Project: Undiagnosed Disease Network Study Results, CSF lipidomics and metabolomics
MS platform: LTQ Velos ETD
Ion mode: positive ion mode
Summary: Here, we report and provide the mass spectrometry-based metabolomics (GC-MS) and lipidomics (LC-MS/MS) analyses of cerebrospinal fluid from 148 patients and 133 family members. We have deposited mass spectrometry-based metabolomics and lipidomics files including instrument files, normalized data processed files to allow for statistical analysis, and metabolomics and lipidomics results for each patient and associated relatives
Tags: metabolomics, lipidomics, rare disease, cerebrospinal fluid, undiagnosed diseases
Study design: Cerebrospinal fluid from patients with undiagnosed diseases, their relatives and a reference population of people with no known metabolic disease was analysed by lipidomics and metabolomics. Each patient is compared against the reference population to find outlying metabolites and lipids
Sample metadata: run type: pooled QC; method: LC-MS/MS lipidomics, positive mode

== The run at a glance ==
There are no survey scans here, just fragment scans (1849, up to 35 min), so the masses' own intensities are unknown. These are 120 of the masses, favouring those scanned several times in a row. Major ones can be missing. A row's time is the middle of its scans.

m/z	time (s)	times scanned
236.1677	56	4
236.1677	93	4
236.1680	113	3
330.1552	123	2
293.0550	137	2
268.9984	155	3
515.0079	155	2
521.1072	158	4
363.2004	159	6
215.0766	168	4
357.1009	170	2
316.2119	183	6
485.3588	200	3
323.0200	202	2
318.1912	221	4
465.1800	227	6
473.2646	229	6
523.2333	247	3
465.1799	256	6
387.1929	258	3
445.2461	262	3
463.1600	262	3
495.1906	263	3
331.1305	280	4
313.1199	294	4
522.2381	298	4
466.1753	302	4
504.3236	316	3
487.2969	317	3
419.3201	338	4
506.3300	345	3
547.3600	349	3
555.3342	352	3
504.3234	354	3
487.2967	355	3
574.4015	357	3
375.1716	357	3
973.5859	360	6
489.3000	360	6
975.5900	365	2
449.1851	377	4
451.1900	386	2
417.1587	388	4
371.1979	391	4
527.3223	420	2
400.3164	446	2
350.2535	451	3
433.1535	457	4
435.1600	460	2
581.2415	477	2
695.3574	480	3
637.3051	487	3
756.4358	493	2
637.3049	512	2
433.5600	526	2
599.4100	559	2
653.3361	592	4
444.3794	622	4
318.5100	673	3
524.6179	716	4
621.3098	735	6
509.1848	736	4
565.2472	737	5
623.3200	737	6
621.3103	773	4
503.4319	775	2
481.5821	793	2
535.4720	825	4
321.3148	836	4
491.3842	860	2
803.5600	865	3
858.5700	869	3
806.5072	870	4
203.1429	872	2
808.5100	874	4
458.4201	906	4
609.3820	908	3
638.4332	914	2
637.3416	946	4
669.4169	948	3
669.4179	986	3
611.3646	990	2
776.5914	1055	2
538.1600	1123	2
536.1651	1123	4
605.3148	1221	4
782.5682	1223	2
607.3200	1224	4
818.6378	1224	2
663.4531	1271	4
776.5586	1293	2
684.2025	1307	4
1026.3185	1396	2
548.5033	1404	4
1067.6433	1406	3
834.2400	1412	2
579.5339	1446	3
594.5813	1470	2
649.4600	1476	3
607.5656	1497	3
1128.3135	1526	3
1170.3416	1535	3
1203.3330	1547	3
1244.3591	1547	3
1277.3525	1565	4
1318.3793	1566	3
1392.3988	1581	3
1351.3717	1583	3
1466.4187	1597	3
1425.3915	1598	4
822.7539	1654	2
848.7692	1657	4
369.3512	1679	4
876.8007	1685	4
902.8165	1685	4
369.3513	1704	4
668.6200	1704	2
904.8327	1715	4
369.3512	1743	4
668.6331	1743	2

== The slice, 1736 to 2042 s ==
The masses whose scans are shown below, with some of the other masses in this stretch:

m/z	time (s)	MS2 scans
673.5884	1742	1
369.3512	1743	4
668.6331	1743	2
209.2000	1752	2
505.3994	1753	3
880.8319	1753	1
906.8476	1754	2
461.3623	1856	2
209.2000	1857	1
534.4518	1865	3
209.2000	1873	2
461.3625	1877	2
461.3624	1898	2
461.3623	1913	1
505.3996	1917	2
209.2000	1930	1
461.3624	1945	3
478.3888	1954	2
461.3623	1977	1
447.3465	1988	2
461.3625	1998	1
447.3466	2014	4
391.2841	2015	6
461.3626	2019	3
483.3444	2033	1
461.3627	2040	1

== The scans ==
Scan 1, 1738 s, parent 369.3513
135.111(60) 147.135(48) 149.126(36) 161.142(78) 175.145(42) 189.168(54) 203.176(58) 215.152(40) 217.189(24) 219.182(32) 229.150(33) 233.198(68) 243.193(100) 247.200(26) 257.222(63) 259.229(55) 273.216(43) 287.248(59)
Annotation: Ion formula probably C27H45+. This scan alone may not settle the call. Some main peaks are unassigned, so the spectrum may be mixed.

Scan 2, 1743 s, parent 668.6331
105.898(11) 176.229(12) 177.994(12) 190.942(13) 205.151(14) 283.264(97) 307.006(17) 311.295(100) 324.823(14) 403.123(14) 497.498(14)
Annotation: Ion formula probably C45H82NO2+.
Peak formulas, by exact mass:
283.264 = C18H35O2+
311.295 = C20H39O2+

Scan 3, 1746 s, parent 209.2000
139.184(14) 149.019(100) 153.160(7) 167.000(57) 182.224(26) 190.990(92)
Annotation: Reads as siloxane background ion. This scan alone may not settle the call.

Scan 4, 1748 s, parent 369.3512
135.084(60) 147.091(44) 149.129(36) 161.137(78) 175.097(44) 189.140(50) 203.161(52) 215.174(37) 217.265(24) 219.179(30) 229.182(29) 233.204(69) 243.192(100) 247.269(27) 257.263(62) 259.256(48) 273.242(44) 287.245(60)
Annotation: Composition C27H45+; not identified further. This scan alone may not settle the call. Some main peaks are unassigned, so the spectrum may be mixed.

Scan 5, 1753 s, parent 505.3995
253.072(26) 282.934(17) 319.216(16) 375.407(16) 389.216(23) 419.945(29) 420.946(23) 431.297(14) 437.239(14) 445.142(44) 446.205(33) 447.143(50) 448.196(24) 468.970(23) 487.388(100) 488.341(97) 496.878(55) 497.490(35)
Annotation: Ion formula probably C30H53N2O4+.

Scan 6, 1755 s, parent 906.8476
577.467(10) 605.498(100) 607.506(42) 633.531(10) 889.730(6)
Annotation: Composition C57H112NO6+; not identified further. This scan alone may not settle the call. Some main peaks are unassigned, so the spectrum may be mixed.

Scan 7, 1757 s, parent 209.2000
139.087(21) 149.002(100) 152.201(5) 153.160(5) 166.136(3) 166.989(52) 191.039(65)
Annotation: Reads as siloxane background ion. This scan alone may not settle the call.

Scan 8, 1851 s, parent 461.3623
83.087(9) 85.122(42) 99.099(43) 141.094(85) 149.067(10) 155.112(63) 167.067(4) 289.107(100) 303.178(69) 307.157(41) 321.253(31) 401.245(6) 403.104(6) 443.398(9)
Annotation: Ion formula probably C29H49O4+. This ion alone may not settle the call. Some main peaks are unassigned, so the spectrum may be mixed.

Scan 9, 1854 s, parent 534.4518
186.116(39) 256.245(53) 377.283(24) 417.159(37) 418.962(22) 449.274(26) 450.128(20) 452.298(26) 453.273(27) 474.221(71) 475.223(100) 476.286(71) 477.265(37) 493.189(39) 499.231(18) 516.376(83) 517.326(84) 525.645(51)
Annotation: Ion formula probably C33H60NO4+. This scan alone may not settle the call. Some main peaks are unassigned, so the spectrum may be mixed.

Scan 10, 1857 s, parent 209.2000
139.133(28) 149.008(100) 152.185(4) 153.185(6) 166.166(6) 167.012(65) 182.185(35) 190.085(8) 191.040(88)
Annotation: Reads as siloxane background ion. This scan alone may not settle the call.

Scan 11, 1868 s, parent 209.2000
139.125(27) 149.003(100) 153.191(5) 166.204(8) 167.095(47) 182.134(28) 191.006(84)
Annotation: Reads as siloxane background ion. This scan alone may not settle the call.

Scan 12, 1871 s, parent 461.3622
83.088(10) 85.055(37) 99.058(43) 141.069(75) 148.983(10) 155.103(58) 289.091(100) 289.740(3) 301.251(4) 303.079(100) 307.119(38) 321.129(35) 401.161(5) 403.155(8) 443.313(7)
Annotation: Ion formula probably C29H49O4+. This ion alone may not settle the call. Some main peaks are unassigned, so the spectrum may be mixed.

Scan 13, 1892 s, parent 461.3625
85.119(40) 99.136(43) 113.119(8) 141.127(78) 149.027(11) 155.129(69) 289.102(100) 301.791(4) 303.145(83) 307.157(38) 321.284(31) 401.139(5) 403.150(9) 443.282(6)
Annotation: Ion formula probably C29H49O4+. This ion alone may not settle the call. Some main peaks are unassigned, so the spectrum may be mixed.

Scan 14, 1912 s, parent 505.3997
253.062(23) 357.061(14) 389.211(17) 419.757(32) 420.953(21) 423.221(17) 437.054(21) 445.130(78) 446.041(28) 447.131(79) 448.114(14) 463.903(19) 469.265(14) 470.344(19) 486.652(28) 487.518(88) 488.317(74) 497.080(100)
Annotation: Ion formula probably C30H53N2O4+. This scan alone may not settle the call. Some main peaks are unassigned, so the spectrum may be mixed.

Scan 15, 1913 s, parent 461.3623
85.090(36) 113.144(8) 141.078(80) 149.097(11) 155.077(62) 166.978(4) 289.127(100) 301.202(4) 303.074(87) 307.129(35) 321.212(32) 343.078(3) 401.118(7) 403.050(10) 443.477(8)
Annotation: Ion formula probably C29H49O4+. This ion alone may not settle the call. Some main peaks are unassigned, so the spectrum may be mixed.

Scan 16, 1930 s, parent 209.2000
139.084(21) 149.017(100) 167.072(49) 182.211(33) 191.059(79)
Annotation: Reads as siloxane background ion. This scan alone may not settle the call.

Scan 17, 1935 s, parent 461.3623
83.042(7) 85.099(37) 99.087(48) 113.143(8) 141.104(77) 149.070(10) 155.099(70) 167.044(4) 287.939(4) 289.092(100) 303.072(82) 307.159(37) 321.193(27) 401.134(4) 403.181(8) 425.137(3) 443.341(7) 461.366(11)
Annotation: Ion formula probably C29H49O4+. This ion alone may not settle the call. Some main peaks are unassigned, so the spectrum may be mixed.

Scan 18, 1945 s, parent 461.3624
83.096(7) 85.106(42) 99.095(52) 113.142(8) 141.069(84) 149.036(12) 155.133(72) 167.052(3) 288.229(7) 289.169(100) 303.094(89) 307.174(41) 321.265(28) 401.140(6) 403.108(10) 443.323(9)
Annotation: Ion formula probably C29H49O4+. This scan alone may not settle the call. Some main peaks are unassigned, so the spectrum may be mixed.

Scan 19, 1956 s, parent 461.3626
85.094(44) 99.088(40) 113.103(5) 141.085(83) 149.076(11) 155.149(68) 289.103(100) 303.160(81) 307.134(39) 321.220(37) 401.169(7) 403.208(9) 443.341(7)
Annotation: Ion formula probably C29H49O4+. This scan alone may not settle the call. Some main peaks are unassigned, so the spectrum may be mixed.

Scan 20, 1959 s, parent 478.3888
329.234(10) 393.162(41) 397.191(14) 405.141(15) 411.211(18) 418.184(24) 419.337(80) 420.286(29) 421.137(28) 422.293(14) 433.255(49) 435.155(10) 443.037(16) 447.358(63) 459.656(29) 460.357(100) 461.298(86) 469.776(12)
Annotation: Ion formula probably C29H52NO4+. Some main peaks are unassigned, so the spectrum may be mixed.

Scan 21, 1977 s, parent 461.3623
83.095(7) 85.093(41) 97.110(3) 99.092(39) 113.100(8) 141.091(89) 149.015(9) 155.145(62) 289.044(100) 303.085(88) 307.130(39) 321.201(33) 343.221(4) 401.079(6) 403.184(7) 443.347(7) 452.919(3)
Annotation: Ion formula probably C29H49O4+. This scan alone may not settle the call. Some main peaks are unassigned, so the spectrum may be mixed.

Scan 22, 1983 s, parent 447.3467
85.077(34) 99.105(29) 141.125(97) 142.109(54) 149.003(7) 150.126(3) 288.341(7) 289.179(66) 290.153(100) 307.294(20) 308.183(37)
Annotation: Ion formula probably C28H47O4+. Some main peaks are unassigned, so the spectrum may be mixed.

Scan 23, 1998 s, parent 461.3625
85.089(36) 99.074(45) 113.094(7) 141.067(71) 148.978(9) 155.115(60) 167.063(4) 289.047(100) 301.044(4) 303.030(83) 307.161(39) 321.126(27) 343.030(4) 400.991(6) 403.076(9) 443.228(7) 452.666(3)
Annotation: Ion formula probably C29H49O4+. This ion alone may not settle the call. Some main peaks are unassigned, so the spectrum may be mixed.

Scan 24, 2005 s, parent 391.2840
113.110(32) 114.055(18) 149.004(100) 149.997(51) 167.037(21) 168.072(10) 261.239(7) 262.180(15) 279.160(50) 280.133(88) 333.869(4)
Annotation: Ion formula probably C24H39O4+. This scan alone may not settle the call. Some main peaks are unassigned, so the spectrum may be mixed.

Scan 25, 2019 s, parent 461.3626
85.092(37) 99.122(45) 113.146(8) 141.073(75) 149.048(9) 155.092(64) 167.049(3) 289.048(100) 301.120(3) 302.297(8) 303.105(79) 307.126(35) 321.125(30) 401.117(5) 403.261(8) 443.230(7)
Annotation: Ion formula probably C29H49O4+. This ion alone may not settle the call. Some main peaks are unassigned, so the spectrum may be mixed.

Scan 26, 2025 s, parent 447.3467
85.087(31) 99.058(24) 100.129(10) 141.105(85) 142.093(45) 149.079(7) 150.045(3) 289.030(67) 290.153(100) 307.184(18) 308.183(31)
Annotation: Ion formula probably C28H47O4+. This scan alone may not settle the call. Some main peaks are unassigned, so the spectrum may be mixed.

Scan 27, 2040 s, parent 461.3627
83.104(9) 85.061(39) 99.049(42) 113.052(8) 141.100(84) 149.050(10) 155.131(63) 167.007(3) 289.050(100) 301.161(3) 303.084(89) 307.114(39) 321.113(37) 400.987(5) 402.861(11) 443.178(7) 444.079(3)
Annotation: Ion formula probably C29H49O4+. This ion alone may not settle the call. Some main peaks are unassigned, so the spectrum may be mixed.

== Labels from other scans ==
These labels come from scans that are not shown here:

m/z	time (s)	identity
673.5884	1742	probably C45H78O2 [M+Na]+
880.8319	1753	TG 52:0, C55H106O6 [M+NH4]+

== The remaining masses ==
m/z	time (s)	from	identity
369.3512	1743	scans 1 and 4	tentatively C27H45+ (the spectrum may be mixed)
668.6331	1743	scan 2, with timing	probably [M+NH4]+ of the molecule that gives 673.5884 (C45H78O2)
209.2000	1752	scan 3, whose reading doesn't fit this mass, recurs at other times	unlabelled (perhaps background, or a peak's tail)
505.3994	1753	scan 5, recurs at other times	tentatively C30H53N2O4+ (perhaps background, or a peak's tail)
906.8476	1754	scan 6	probably C57H112NO6+ (the spectrum may be mixed)
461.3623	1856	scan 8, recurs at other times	tentatively C29H49O4+ (the spectrum may be mixed) (perhaps background, or a peak's tail)
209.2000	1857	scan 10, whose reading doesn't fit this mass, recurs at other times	unlabelled (perhaps background, or a peak's tail)
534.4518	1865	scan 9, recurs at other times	tentatively C33H60NO4+ (the spectrum may be mixed) (perhaps background, or a peak's tail)
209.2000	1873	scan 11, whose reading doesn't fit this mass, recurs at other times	unlabelled (perhaps background, or a peak's tail)
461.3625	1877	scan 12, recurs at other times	tentatively C29H49O4+ (the spectrum may be mixed) (perhaps background, or a peak's tail)
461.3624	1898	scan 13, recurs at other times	tentatively C29H49O4+ (the spectrum may be mixed) (perhaps background, or a peak's tail)
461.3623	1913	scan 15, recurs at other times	tentatively C29H49O4+ (the spectrum may be mixed) (perhaps background, or a peak's tail)
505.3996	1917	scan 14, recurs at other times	tentatively C30H53N2O4+ (the spectrum may be mixed) (perhaps background, or a peak's tail)
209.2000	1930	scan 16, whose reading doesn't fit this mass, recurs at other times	unlabelled (perhaps background, or a peak's tail)
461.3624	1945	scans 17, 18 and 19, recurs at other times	tentatively C29H49O4+ (the spectrum may be mixed) (perhaps background, or a peak's tail)
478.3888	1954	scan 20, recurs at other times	tentatively C29H52NO4+ (the spectrum may be mixed) (perhaps background, or a peak's tail)
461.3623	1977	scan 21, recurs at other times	tentatively C29H49O4+ (the spectrum may be mixed) (perhaps background, or a peak's tail)
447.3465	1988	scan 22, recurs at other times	tentatively C28H47O4+ (the spectrum may be mixed) (perhaps background, or a peak's tail)
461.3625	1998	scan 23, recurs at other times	tentatively C29H49O4+ (the spectrum may be mixed) (perhaps background, or a peak's tail)
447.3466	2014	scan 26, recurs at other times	tentatively C28H47O4+ (the spectrum may be mixed) (perhaps background, or a peak's tail)
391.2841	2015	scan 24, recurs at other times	tentatively C24H39O4+ (the spectrum may be mixed) (perhaps background, or a peak's tail)
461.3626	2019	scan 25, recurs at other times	tentatively C29H49O4+ (the spectrum may be mixed) (perhaps background, or a peak's tail)
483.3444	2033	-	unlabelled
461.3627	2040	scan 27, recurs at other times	tentatively C29H49O4+ (the spectrum may be mixed) (perhaps background, or a peak's tail)

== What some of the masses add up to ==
- At 1742 s, 2 masses probably come from one molecule, C45H78O2: 673.5884 [M+Na]+ and 668.6331 [M+NH4]+.